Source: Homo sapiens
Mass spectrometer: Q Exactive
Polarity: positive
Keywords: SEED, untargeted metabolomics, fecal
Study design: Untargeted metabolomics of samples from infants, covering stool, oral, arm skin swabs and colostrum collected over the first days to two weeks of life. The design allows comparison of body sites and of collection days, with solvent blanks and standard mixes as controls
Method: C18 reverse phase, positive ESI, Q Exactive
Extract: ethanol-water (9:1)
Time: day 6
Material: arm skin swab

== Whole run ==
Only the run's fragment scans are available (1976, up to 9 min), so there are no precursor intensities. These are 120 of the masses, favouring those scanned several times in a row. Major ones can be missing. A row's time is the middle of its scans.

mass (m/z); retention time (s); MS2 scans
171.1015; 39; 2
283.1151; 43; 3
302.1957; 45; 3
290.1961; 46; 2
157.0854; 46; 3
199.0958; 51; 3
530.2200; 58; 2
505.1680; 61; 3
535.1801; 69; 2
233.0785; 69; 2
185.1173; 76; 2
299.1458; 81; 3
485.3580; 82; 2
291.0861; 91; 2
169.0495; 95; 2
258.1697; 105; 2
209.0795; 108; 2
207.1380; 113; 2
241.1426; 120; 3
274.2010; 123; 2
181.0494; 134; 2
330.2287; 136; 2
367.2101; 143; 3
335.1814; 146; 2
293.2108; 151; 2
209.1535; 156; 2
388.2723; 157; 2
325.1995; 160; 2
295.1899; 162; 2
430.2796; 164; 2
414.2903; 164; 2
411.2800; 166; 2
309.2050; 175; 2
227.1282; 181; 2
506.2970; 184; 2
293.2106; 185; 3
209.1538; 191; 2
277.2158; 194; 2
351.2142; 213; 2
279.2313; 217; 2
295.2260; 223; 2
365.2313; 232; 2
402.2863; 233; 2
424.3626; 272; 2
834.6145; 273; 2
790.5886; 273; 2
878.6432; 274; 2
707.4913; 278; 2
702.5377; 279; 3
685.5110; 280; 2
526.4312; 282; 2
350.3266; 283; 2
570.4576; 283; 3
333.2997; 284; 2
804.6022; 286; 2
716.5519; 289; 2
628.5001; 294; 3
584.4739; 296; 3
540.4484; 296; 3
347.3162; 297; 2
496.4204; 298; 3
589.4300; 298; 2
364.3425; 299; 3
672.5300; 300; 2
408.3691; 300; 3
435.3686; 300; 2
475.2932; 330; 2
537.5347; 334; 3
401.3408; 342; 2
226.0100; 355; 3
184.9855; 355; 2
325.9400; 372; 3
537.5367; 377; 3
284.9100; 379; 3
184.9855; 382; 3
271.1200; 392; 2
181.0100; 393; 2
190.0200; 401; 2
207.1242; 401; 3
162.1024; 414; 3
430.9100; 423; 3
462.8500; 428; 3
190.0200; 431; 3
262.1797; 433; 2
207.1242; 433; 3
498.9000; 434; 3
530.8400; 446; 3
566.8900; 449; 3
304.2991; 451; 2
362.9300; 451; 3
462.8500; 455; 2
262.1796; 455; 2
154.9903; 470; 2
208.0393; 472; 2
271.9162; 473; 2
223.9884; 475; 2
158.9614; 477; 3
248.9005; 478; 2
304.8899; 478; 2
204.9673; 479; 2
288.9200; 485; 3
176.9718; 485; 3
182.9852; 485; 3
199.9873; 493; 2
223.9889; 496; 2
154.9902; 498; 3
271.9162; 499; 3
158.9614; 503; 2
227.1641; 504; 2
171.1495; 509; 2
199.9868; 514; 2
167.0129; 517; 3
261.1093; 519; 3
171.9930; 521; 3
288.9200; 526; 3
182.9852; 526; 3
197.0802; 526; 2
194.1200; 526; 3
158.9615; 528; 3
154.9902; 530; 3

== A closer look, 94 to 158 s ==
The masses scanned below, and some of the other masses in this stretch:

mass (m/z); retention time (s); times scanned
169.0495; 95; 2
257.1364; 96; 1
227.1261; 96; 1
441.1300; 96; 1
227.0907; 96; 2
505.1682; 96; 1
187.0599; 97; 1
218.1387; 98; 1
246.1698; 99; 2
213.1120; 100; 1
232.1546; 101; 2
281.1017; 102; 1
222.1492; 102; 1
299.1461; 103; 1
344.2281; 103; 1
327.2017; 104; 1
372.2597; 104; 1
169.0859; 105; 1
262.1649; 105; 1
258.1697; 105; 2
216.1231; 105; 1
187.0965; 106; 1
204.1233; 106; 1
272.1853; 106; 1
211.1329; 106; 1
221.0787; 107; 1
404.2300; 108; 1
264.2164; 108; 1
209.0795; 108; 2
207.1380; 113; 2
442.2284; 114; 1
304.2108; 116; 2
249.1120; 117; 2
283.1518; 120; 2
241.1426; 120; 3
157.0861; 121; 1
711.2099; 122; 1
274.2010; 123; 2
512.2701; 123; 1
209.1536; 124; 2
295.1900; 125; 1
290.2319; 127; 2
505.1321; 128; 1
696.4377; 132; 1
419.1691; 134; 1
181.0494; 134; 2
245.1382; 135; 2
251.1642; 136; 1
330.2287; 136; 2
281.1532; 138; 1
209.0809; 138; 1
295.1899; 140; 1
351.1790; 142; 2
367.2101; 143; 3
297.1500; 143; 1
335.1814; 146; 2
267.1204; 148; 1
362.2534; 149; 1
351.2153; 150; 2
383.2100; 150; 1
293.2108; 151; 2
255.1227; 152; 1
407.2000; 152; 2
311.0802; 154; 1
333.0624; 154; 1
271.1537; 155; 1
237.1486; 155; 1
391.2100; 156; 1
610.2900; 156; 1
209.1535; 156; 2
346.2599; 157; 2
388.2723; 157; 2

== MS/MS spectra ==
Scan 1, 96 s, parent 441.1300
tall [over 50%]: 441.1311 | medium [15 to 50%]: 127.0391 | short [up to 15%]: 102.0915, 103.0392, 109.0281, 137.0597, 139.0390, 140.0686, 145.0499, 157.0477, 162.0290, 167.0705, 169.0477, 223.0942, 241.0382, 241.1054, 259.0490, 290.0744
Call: Small ions: 103.0392 C4H7O3+. No formula scored well. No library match.

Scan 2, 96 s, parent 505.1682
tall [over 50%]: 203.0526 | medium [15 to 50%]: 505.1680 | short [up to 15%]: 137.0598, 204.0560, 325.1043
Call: Hovetrichoside A, C23H30O11, [M+Na]+, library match (level 2). SMILES O(C)c1cc(C(OC2OC(CO)C(O)C(O)C2O)C(CO)c2ccc(O)c(OC)c2)ccc1O Isomers are not excluded. Class: Phenylpropanoids and polyketides / Stilbenes.
Assigned peaks: m/z 137.0598 C8H9O2+; m/z 203.0526 C6H12NaO6+; m/z 325.1043 C17H18NaO5+ loss of C6H12O6; m/z 505.1680 C23H30NaO11+ (precursor)

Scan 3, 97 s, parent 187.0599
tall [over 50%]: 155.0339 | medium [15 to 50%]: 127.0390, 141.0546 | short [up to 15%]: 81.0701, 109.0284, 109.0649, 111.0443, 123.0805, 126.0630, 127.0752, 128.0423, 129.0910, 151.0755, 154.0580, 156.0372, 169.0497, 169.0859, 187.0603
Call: Likely formula C8H10O5 ([M+H]+, ion C8H11O5+).
Candidates for C8H10O5 [M+H]+, with the chance of each: 5,6-dimethoxybenzene-1,2,4-triol, COc1c(O)cc(O)c(O)c1OC: 8%; 3,6-dimethoxybenzene-1,2,4-triol, COc1cc(O)c(OC)c(O)c1O (in silico): 7%; 2,4-dimethoxybenzene-1,3,5-triol, COc1c(O)cc(O)c(OC)c1O: 4%; 4R-Talactone B, COC(=O)CC1=C(O)C(=O)OC1C: 4%; not listed: 77%
Assigned peaks: m/z 81.0701 C6H9+ loss of C2H2O5; m/z 109.0284 C6H5O2+ loss of C2H6O3; m/z 109.0649 C7H9O+ loss of CH2O4; m/z 111.0443 C6H7O2+ loss of C2H4O3; m/z 127.0390 C6H7O3+ loss of C2H4O2; m/z 141.0546 C7H9O3+ loss of CH2O2; m/z 155.0339 C7H7O4+ loss of CH4O; m/z 187.0603 C8H11O5+ (precursor)

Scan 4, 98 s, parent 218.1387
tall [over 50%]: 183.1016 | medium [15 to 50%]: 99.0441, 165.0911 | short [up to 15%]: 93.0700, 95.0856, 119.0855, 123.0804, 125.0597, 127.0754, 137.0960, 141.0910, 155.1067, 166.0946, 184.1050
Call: Likely formula C10H16O4 ([M+NH4]+, ion C10H20NO4+).
Candidates for C10H16O4 [M+NH4]+, with the chance of each: 6,9-dioxo-decanoic acid, CC(=O)CCC(=O)CCCCC(=O)O: 18%; not listed: 82%
Assigned peaks: m/z 99.0441 C5H7O2+ loss of C5H13NO2; m/z 127.0754 C7H11O2+ loss of C3H9NO2; m/z 137.0960 C9H13O+; m/z 141.0910 C8H13O2+ loss of C2H7NO2; m/z 155.1067 C9H15O2+ loss of CH5NO2; m/z 165.0911 C10H13O2+ loss of 2 H2O + NH3; m/z 183.1016 C10H15O3+ loss of H2O + NH3

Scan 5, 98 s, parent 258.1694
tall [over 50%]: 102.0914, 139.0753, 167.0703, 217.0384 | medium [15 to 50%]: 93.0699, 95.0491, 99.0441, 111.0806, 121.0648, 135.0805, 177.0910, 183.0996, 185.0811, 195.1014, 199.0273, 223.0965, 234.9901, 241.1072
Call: Ion formula C13H24NO4+; adduct and structure open.
Assigned peaks: m/z 93.0699 C7H9+ loss of C6H15NO4; m/z 95.0491 C6H7O+ loss of C7H17NO3; m/z 99.0441 C5H7O2+ loss of C8H17NO2; m/z 111.0806 C7H11O+ loss of C6H13NO3; m/z 121.0648 C8H9O+; m/z 135.0805 C9H11O+; m/z 139.0753 C8H11O2+ loss of C5H13NO2; m/z 177.0910 C11H13O2+; m/z 185.0811 C9H13O4+ loss of C4H11N; m/z 195.1014 C11H15O3+

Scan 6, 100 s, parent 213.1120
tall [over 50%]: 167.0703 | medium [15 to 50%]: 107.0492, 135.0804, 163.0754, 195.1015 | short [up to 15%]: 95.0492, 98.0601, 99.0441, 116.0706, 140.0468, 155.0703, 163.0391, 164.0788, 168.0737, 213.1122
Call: Ion formula C11H17O4+; adduct and structure open. Likely class: Phenols.
Assigned peaks: m/z 99.0441 C5H7O2+ loss of C6H10O2; m/z 107.0492 C7H7O+ loss of C4H10O3; m/z 135.0804 C9H11O+ loss of C2H6O3; m/z 155.0703 C8H11O3+ loss of C3H6O; m/z 163.0754 C10H11O2+; m/z 167.0703 C9H11O3+ loss of C2H6O; m/z 195.1015 C11H15O3+ loss of H2O; m/z 213.1122 C11H17O4+ (precursor)

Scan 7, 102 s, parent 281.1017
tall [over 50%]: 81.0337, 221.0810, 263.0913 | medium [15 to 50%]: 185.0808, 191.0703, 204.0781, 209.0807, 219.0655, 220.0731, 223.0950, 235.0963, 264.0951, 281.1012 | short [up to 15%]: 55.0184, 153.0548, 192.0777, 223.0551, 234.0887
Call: Ion formula C14H17O6+; adduct and structure open.
Assigned peaks: m/z 55.0184 C3H3O+; m/z 81.0337 C5H5O+; m/z 153.0548 C8H9O3+ loss of C6H8O3; m/z 185.0808 C9H13O4+ loss of C5H4O2; m/z 191.0703 C11H11O3+ loss of C3H6O3; m/z 192.0777 C11H12O3+•; m/z 204.0781 C12H12O3+•; m/z 209.0807 C11H13O4+ loss of C3H4O2; m/z 219.0655 C12H11O4+ loss of C2H6O2; m/z 220.0731 C12H12O4+•; m/z 221.0810 C12H13O4+ loss of C2H4O2; m/z 223.0950 C12H15O4+ loss of C2H2O2; m/z 234.0887 C13H14O4+•; m/z 235.0963 C13H15O4+ loss of CH2O2; m/z 263.0913 C14H15O5+ loss of H2O; m/z 281.1012 C14H17O6+ (precursor)

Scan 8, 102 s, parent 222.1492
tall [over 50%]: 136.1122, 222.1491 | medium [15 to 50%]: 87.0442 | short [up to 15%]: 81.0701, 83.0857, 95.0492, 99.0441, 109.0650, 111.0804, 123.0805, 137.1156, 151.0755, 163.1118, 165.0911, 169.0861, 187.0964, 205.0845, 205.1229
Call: Ion formula C13H20NO2+; adduct and structure open.
Assigned peaks: m/z 83.0857 C6H11+ loss of C7H9NO2; m/z 87.0442 C4H7O2+ loss of C9H13N; m/z 99.0441 C5H7O2+ loss of C8H13N; m/z 136.1122 C9H14N+ loss of C4H6O2; m/z 151.0755 C9H11O2+ loss of C4H9N; m/z 165.0911 C10H13O2+ loss of C3H7N; m/z 222.1491 C13H20NO2+ (precursor)

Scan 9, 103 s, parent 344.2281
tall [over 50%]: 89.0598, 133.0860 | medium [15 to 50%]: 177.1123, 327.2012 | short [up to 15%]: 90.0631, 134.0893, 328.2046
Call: C14H30O8, seen as [M+NH4]+; assigned to heptaethylene glycol, OCCOCCOCCOCCOCCOCCOCCO. Likely class: Organooxygen compounds.
Candidates for C14H30O8 [M+NH4]+, with the chance of each: heptaethylene glycol, OCCOCCOCCOCCOCCOCCOCCO: 96%; not listed: 4%
Assigned peaks: m/z 89.0598 C4H9O2+ from *CCOCCO; m/z 133.0860 C6H13O3+ from *CCOCCOCCO; m/z 177.1123 C8H17O4+ from *CCOCCOCCOCCO; m/z 327.2012 C14H31O8+ loss of NH3

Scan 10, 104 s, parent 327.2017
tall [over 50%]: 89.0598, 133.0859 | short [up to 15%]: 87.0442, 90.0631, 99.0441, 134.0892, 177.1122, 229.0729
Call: Elutes with scan 9, and together they fit one molecule, C14H30O8, as [M+NH4]+ there and [M+H]+ here. C14H30O8, seen as [M+H]+; assigned to heptaethylene glycol, OCCOCCOCCOCCOCCOCCOCCO. Likely class: Organooxygen compounds.
Candidates for C14H30O8 [M+H]+, with the chance of each: heptaethylene glycol, OCCOCCOCCOCCOCCOCCOCCO: 94%; not listed: 6%
Assigned peaks: m/z 89.0598 C4H9O2+ from *CCOCCO; m/z 99.0441 C5H7O2+; m/z 133.0859 C6H13O3+ from *CCOCCOCCO; m/z 177.1122 C8H17O4+ from *CCOCCOCCOCCO

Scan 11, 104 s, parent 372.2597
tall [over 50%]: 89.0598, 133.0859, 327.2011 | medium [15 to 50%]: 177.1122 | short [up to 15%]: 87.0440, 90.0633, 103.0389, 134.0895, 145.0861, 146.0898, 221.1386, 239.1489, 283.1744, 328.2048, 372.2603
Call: Likely formula C16H34O8 ([M+NH4]+, ion C16H38NO8+). Likely class: Organooxygen compounds.
Candidates for C16H34O8 [M+NH4]+, with the chance of each: CCOCCOCCOCCOCCOCCOCCOCCO: 20%; not listed: 80%
Assigned peaks: m/z 89.0598 C4H9O2+; m/z 103.0389 C4H7O3+; m/z 133.0859 C6H13O3+; m/z 177.1122 C8H17O4+; m/z 239.1489 C10H23O6+ loss of C6H15NO2; m/z 283.1744 C12H27O7+ loss of C4H11NO; m/z 327.2011 C14H31O8+ loss of C2H7N; m/z 372.2603 C16H38NO8+ (precursor)

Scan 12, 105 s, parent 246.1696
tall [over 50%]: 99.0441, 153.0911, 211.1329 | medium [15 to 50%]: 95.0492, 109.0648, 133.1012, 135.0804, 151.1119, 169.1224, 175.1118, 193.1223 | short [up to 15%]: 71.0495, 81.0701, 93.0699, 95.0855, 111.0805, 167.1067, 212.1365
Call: Likely formula C12H20O4 ([M+NH4]+, ion C12H24NO4+).
Assigned peaks: m/z 71.0495 C4H7O+ loss of C8H17NO3; m/z 81.0701 C6H9+ loss of C6H15NO4; m/z 93.0699 C7H9+; m/z 95.0492 C6H7O+; m/z 95.0855 C7H11+ loss of C5H13NO4; m/z 99.0441 C5H7O2+ loss of C7H17NO2; m/z 109.0648 C7H9O+; m/z 111.0805 C7H11O+ loss of C5H13NO3; m/z 133.1012 C10H13+; m/z 135.0804 C9H11O+; m/z 151.1119 C10H15O+; m/z 153.0911 C9H13O2+; m/z 167.1067 C10H15O2+; m/z 169.1224 C10H17O2+ loss of C2H7NO2; m/z 175.1118 C12H15O+; m/z 193.1223 C12H17O2+ loss of 2 H2O + NH3; m/z 211.1329 C12H19O3+ loss of H2O + NH3

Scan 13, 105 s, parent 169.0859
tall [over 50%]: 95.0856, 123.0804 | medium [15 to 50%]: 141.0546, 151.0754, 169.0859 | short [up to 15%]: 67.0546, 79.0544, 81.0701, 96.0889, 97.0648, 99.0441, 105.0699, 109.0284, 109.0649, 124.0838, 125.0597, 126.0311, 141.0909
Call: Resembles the [M+H]+ spectrum of Terrein (CCCC1CC(=O)C(=O)C1=O, m/z 155.0703); the precursor differs by +CH2. Formula C9H12O3, [M+H]+. The scaffold is a hypothesis.
Assigned peaks: m/z 67.0546 C5H7+ loss of C4H6O3; m/z 79.0544 C6H7+ loss of C3H6O3; m/z 81.0701 C6H9+ loss of C3H4O3; m/z 95.0856 C7H11+ loss of C2H2O3; m/z 97.0648 C6H9O+ loss of C3H4O2; m/z 99.0441 C5H7O2+ loss of C4H6O; m/z 105.0699 C8H9+ loss of CH2O2 + H2O; m/z 109.0284 C6H5O2+ loss of C3H8O; m/z 109.0649 C7H9O+ loss of C2H4O2; m/z 125.0597 C7H9O2+ loss of C2H4O; m/z 141.0909 C8H13O2+ loss of CO; m/z 151.0754 C9H11O2+ loss of H2O; m/z 169.0859 C9H13O3+ (precursor)

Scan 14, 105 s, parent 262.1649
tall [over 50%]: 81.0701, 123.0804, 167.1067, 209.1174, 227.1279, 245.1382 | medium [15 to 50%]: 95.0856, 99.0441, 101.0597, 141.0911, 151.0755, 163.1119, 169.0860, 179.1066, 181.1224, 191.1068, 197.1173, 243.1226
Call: Likely formula C12H20O5 ([M+NH4]+, ion C12H24NO5+).
Assigned peaks: m/z 81.0701 C6H9+ loss of C6H15NO5; m/z 95.0856 C7H11+ loss of C5H13NO5; m/z 99.0441 C5H7O2+ loss of C7H17NO3; m/z 101.0597 C5H9O2+ loss of C7H15NO3; m/z 141.0911 C8H13O2+ loss of C4H11NO3; m/z 151.0755 C9H11O2+; m/z 163.1119 C11H15O+; m/z 167.1067 C10H15O2+; m/z 169.0860 C9H13O3+; m/z 179.1066 C11H15O2+; m/z 181.1224 C11H17O2+; m/z 191.1068 C12H15O2+; m/z 197.1173 C11H17O3+; m/z 209.1174 C12H17O3+ loss of 2 H2O + NH3; m/z 227.1279 C12H19O4+ loss of H2O + NH3; m/z 245.1382 C12H21O5+ loss of NH3

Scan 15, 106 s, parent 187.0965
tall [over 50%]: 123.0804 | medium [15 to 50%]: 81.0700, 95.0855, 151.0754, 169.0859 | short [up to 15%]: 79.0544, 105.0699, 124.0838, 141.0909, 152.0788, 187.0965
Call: Ion formula C9H15O4+; adduct and structure open.
Assigned peaks: m/z 79.0544 C6H7+ loss of C3H8O4; m/z 81.0700 C6H9+ loss of C3H6O4; m/z 95.0855 C7H11+ loss of C2H4O4; m/z 105.0699 C8H9+; m/z 141.0909 C8H13O2+ loss of CH2O2; m/z 151.0754 C9H11O2+ loss of 2 H2O; m/z 169.0859 C9H13O3+ loss of H2O; m/z 187.0965 C9H15O4+ (precursor)

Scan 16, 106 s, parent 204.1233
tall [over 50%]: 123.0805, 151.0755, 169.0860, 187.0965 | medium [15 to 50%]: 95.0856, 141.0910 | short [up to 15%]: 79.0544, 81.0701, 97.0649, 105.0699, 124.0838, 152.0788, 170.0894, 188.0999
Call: Ion formula C9H18NO4+; adduct and structure open.
Assigned peaks: m/z 79.0544 C6H7+; m/z 81.0701 C6H9+ loss of C3H9NO4; m/z 95.0856 C7H11+ loss of C2H7NO4; m/z 105.0699 C8H9+; m/z 141.0910 C8H13O2+ loss of CH5NO2; m/z 151.0755 C9H11O2+ loss of 2 H2O + NH3; m/z 169.0860 C9H13O3+ loss of H2O + NH3; m/z 187.0965 C9H15O4+ loss of NH3

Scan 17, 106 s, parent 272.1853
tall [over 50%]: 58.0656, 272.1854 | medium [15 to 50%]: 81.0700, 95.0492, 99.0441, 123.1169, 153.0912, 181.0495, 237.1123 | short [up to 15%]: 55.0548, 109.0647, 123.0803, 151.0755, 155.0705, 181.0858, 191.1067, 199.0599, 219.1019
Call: Best ion formula, uncertain: C14H26NO4+.
Assigned peaks: m/z 55.0548 C4H7+; m/z 58.0656 C3H8N+; m/z 81.0700 C6H9+ loss of C8H17NO4; m/z 95.0492 C6H7O+ loss of C8H19NO3; m/z 99.0441 C5H7O2+ loss of C9H19NO2; m/z 109.0647 C7H9O+ loss of C7H17NO3; m/z 123.1169 C9H15+ loss of C5H11NO4; m/z 153.0912 C9H13O2+ loss of C5H13NO2; m/z 155.0705 C8H11O3+ loss of C6H15NO; m/z 191.1067 C12H15O2+; m/z 272.1854 C14H26NO4+ (precursor)

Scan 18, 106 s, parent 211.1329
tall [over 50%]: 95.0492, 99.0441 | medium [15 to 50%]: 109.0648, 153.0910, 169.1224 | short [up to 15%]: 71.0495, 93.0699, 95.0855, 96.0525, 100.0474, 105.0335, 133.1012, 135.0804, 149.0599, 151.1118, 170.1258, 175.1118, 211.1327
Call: Ion formula C12H19O3+; adduct and structure open.
Assigned peaks: m/z 71.0495 C4H7O+ loss of C8H12O2; m/z 93.0699 C7H9+ loss of C5H10O3; m/z 95.0492 C6H7O+ loss of C6H12O2; m/z 99.0441 C5H7O2+ loss of C7H12O; m/z 105.0335 C7H5O+; m/z 109.0648 C7H9O+ loss of C5H10O2; m/z 133.1012 C10H13+ loss of C2H6O3; m/z 135.0804 C9H11O+ loss of C3H8O2; m/z 149.0599 C9H9O2+; m/z 151.1118 C10H15O+ loss of C2H4O2; m/z 153.0910 C9H13O2+ loss of C3H6O; m/z 169.1224 C10H17O2+ loss of C2H2O; m/z 211.1327 C12H19O3+ (precursor)

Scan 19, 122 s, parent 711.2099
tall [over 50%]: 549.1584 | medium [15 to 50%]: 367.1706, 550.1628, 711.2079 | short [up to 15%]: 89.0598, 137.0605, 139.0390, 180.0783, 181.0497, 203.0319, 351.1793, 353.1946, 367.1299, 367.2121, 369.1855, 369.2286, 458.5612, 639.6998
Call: Best ion formula, uncertain: C30H40NaO18+.
Candidates for C30H40O18 [M+Na]+, with the chance of each: C=CC1C(OC2OC(CO)C(O)C(O)C2O)OC=C(C(=O)O)C1CCOC(=O)c1ccc(OC2OC(CO)C(O)C(O)C2O)c(OC)c1: 15%; not listed: 85%
Assigned peaks: m/z 89.0598 C4H9O2+; m/z 137.0605 C8H9O2+; m/z 139.0390 C7H7O3+; m/z 181.0497 C9H9O4+; m/z 203.0319 C9H8NaO4+; m/z 367.2121 C20H31O6+; m/z 369.1855 C26H25O2+; m/z 369.2286 C20H33O6+; m/z 549.1584 C24H30NaO13+ loss of C6H10O5; m/z 711.2079 C30H40NaO18+ (precursor)

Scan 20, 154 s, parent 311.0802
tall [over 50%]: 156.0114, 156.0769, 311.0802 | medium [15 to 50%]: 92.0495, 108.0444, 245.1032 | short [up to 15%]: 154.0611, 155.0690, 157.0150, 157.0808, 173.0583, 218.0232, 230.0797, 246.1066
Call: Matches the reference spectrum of Sulfadimethoxine. Formula C12H14N4O4S, ion [M+H]+, structure COc1cc(NS(=O)(=O)c2ccc(N)cc2)nc(OC)n1. Ambiguous: Sulfadoxine (COc1ncnc(NS(=O)(=O)c2ccc(N)cc2)c1OC) fits too. Belongs to Benzene and substituted derivatives.
Assigned peaks: m/z 92.0495 C6H6N+; m/z 108.0444 C6H6NO+; m/z 154.0611 C6H8N3O2+ loss of C6H7NO2S; m/z 156.0114 C6H6NO2S+ loss of C6H9N3O2; m/z 156.0769 C6H10N3O2+ loss of C6H5NO2S; m/z 218.0232 C6H8N3O4S+ loss of C6H7N; m/z 245.1032 C12H13N4O2+ loss of H2O2S; m/z 311.0802 C12H15N4O4S+ (precursor)

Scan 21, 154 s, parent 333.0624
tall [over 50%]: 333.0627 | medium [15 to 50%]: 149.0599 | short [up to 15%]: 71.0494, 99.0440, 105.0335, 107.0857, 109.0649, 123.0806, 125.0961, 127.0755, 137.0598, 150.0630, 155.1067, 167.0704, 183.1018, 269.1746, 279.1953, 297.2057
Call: Appears at about the same time as scan 20, and the two masses fit one molecule, C12H14N4O4S, as [M+H]+ there and [M+Na]+ here. Tentatively Sulfadimethoxine, COc1cc(NS(=O)(=O)c2ccc(N)cc2)nc(OC)n1 or a related isomer (C12H14N4O4S, [M+Na]+). Another ion of the same compound would help confirm this.
Assigned peaks: m/z 71.0494 C4H7O+; m/z 99.0440 C5H7O2+; m/z 105.0335 C7H5O+; m/z 107.0857 C8H11+; m/z 109.0649 C7H9O+; m/z 125.0961 C8H13O+; m/z 127.0755 C7H11O2+; m/z 137.0598 C8H9O2+ loss of C4H5N4NaO2S; m/z 149.0599 C9H9O2+ loss of C3H5N4NaO2S; m/z 167.0704 C9H11O3+ loss of C3H3N4NaOS; m/z 183.1018 C11H14NNa+•; m/z 333.0627 C12H14N4NaO4S+ (precursor)

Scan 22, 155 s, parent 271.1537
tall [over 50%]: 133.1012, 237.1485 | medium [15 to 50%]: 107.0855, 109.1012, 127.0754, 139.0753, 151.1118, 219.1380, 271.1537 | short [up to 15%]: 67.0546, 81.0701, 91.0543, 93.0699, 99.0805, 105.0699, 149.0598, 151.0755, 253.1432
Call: Best ion formula, uncertain: C14H23O5+. This scan alone may not settle the call.
Assigned peaks: m/z 67.0546 C5H7+; m/z 81.0701 C6H9+ loss of C8H14O5; m/z 91.0543 C7H7+ loss of C7H16O5; m/z 93.0699 C7H9+ loss of C7H14O5; m/z 99.0805 C6H11O+ loss of C8H12O4; m/z 105.0699 C8H9+ loss of C6H14O5; m/z 107.0855 C8H11+ loss of C6H12O5; m/z 109.1012 C8H13+ loss of C6H10O5; m/z 127.0754 C7H11O2+ loss of C7H12O3; m/z 133.1012 C10H13+ loss of C4H10O5; m/z 139.0753 C8H11O2+ loss of C6H12O3; m/z 149.0598 C9H9O2+; m/z 151.0755 C9H11O2+ loss of C5H12O3; m/z 151.1118 C10H15O+ loss of C4H8O4; m/z 253.1432 C14H21O4+ loss of H2O; m/z 271.1537 C14H23O5+ (precursor)

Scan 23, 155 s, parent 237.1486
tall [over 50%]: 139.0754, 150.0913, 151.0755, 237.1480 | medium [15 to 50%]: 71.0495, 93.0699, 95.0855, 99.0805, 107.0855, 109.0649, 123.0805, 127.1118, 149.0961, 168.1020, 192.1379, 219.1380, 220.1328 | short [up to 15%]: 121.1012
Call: Likely formula C14H20O3 ([M+H]+, ion C14H21O3+).
Assigned peaks: m/z 71.0495 C4H7O+ loss of C10H14O2; m/z 93.0699 C7H9+ loss of C7H12O3; m/z 95.0855 C7H11+ loss of C7H10O3; m/z 99.0805 C6H11O+ loss of C8H10O2; m/z 107.0855 C8H11+ loss of C6H10O3; m/z 109.0649 C7H9O+ loss of C7H12O2; m/z 121.1012 C9H13+ loss of C5H8O3; m/z 127.1118 C8H15O+ loss of C6H6O2; m/z 139.0754 C8H11O2+ loss of C6H10O; m/z 149.0961 C10H13O+ loss of C4H8O2; m/z 151.0755 C9H11O2+ loss of C5H10O; m/z 219.1380 C14H19O2+ loss of H2O; m/z 237.1480 C14H21O3+ (precursor)

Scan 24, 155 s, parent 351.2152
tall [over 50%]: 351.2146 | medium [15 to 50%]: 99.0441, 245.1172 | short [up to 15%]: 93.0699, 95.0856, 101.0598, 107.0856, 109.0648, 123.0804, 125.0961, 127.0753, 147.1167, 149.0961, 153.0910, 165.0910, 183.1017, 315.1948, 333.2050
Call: Ion formula C20H31O5+; adduct and structure open. This scan alone may not settle the call.
Assigned peaks: m/z 93.0699 C7H9+; m/z 95.0856 C7H11+; m/z 99.0441 C5H7O2+; m/z 101.0598 C5H9O2+; m/z 107.0856 C8H11+; m/z 109.0648 C7H9O+; m/z 125.0961 C8H13O+; m/z 127.0753 C7H11O2+; m/z 147.1167 C11H15+; m/z 149.0961 C10H13O+; m/z 153.0910 C9H13O2+ loss of C11H18O3; m/z 165.0910 C10H13O2+ loss of C10H18O3; m/z 183.1017 C10H15O3+ loss of C10H16O2; m/z 315.1948 C20H27O3+ loss of 2 H2O; m/z 333.2050 C20H29O4+ loss of H2O; m/z 351.2146 C20H31O5+ (precursor)

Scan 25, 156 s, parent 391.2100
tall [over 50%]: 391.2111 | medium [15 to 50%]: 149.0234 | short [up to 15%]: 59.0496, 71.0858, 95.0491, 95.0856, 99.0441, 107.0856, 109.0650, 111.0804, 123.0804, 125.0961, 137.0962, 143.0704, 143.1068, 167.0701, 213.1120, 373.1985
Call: Best ion formula, uncertain: C20H32NaO6+. This scan alone may not settle the call.
Assigned peaks: m/z 59.0496 C3H7O+; m/z 71.0858 C5H11+; m/z 95.0491 C6H7O+; m/z 95.0856 C7H11+; m/z 99.0441 C5H7O2+; m/z 107.0856 C8H11+; m/z 109.0650 C7H9O+; m/z 111.0804 C7H11O+; m/z 125.0961 C8H13O+; m/z 137.0962 C9H13O+; m/z 143.0704 C7H11O3+; m/z 143.1068 C8H15O2+; m/z 149.0234 C8H5O3+; m/z 167.0701 C9H11O3+; m/z 213.1120 C11H17O4+ loss of C9H15NaO2; m/z 373.1985 C20H30NaO5+ loss of H2O; m/z 391.2111 C20H32NaO6+ (precursor)

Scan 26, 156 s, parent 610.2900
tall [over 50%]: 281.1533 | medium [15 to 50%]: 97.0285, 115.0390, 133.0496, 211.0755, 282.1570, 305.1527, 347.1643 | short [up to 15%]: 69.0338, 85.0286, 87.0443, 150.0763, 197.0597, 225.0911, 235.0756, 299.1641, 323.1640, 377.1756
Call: Tentatively Aceroside III, OCC1(O)COC(OCC2OC(OC3CCCCc4ccc(O)c(c4)Oc4ccc(cc4)CC3)C(O)C(O)C2O)C1O or a related isomer (C30H40O12, [M+NH4]+).
Candidates for C30H40O12 [M+NH4]+, with the chance of each: Aceroside III, OCC1(O)COC(OCC2OC(OC3CCCCc4ccc(O)c(c4)Oc4ccc(cc4)CC3)C(O)C(O)C2O)C1O: 34%; OCC1(O)COC(OCC2OC(OC3CCCCc4ccc(O)c(c4)Oc4cccc(c4)CC3)C(O)C(O)C2O)C1O: 13%; not listed: 53%
Assigned peaks: m/z 69.0338 C4H5O+; m/z 85.0286 C4H5O2+; m/z 87.0443 C4H7O2+; m/z 97.0285 C5H5O2+; m/z 115.0390 C5H7O3+; m/z 133.0496 C5H9O4+; m/z 150.0763 C5H12NO4+; m/z 197.0597 C13H9O2+; m/z 211.0755 C14H11O2+; m/z 225.0911 C15H13O2+; m/z 235.0756 C16H11O2+; m/z 281.1533 C19H21O2+; m/z 299.1641 C19H23O3+; m/z 305.1527 C21H21O2+; m/z 323.1640 C21H23O3+

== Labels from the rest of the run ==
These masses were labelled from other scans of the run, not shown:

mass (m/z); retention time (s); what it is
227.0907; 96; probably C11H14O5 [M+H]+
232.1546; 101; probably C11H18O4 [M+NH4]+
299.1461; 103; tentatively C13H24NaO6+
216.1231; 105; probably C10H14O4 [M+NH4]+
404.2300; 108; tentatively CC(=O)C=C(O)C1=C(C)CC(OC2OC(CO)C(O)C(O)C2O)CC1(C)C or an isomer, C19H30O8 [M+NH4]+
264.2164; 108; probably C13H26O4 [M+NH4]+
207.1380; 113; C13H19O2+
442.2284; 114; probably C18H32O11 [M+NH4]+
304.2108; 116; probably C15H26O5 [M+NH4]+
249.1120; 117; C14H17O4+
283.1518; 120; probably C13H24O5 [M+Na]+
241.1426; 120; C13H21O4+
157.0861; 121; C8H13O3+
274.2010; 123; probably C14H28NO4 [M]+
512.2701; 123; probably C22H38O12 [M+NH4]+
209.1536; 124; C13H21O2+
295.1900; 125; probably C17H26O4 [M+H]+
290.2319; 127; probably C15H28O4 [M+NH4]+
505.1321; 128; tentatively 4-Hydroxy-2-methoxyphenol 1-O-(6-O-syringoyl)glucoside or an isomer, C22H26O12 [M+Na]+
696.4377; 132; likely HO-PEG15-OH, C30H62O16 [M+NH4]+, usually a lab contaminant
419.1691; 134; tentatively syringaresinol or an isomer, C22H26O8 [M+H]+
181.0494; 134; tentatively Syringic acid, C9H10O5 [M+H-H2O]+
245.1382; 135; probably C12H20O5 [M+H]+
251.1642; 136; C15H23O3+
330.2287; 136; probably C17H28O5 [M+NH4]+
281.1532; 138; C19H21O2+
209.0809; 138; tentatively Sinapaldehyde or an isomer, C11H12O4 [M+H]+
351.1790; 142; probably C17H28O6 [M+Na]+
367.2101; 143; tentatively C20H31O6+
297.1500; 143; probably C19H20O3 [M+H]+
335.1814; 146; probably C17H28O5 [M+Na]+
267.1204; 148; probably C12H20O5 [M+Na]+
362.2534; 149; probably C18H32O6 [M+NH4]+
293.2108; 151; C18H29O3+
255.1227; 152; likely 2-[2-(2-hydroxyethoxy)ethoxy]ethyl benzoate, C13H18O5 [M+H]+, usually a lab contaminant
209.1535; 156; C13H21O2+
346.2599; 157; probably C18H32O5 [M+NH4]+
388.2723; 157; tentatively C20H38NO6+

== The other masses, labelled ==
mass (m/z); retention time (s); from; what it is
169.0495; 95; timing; probably [M+H-H2O]+ of the molecule that gives 187.0599 (C8H10O5)
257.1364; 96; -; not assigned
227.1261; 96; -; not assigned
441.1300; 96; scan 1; not assigned
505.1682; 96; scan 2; putatively Hovetrichoside A or an isomer, C23H30O11 [M+Na]+
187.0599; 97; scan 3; probably C8H10O5 [M+H]+
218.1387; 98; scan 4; probably C10H16O4 [M+NH4]+
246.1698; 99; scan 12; probably C12H20O4 [M+NH4]+
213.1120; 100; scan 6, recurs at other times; C11H17O4+ (perhaps background, or a peak's tail)
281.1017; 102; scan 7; C14H17O6+
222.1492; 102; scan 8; C13H20NO2+
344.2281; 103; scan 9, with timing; probably [M+NH4]+ of the molecule that gives 327.2017 (heptaethylene glycol), usually a lab contaminant
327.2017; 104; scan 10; heptaethylene glycol, C14H30O8 [M+H]+, usually a lab contaminant
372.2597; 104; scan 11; probably C16H34O8 [M+NH4]+, in a PEG-type series, so probably a contaminant
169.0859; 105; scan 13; probably C9H12O3 [M+H]+
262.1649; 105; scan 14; probably C12H20O5 [M+NH4]+
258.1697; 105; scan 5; C13H24NO4+
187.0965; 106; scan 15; C9H15O4+
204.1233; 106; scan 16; C9H18NO4+
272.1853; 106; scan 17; tentatively C14H26NO4+
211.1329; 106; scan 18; C12H19O3+
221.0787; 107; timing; probably [M+Na]+ of the molecule that gives 216.1231 (C10H14O4)
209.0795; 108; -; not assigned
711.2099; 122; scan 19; tentatively C30H40NaO18+
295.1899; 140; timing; probably [M+H-H2O]+ of the molecule that gives 330.2287 (C17H28O5)
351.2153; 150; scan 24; probably C20H31O5+
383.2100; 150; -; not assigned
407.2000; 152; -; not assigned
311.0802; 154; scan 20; putatively Sulfadimethoxine or an isomer, C12H14N4O4S [M+H]+, often an added standard
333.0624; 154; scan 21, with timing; probably [M+Na]+ of the molecule that gives 311.0802 (putatively Sulfadimethoxine or an isomer), often an added standard
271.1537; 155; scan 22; tentatively C14H23O5+
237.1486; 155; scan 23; probably C14H20O3 [M+H]+
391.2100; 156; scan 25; tentatively C20H32NaO6+
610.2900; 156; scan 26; tentatively Aceroside III or an isomer, C30H40O12 [M+NH4]+

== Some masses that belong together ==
- At 97 s, 2 masses probably come from one molecule, C8H10O5: 187.0599 [M+H]+ and 169.0495 [M+H-H2O]+.
- At 104 s, 2 masses probably come from one molecule, heptaethylene glycol (C14H30O8), usually a lab contaminant: 327.2017 [M+H]+ and 344.2281 [M+NH4]+.
- At 105 s, 2 masses probably come from one molecule, C10H14O4: 216.1231 [M+NH4]+ and 221.0787 [M+Na]+.
- At 136 s, 2 masses probably come from one molecule, C17H28O5: 330.2287 [M+NH4]+ and 295.1899 [M+H-H2O]+.
- At 154 s, 2 masses probably come from one molecule, putatively Sulfadimethoxine or an isomer (C12H14N4O4S), often an added standard: 311.0802 [M+H]+ and 333.0624 [M+Na]+.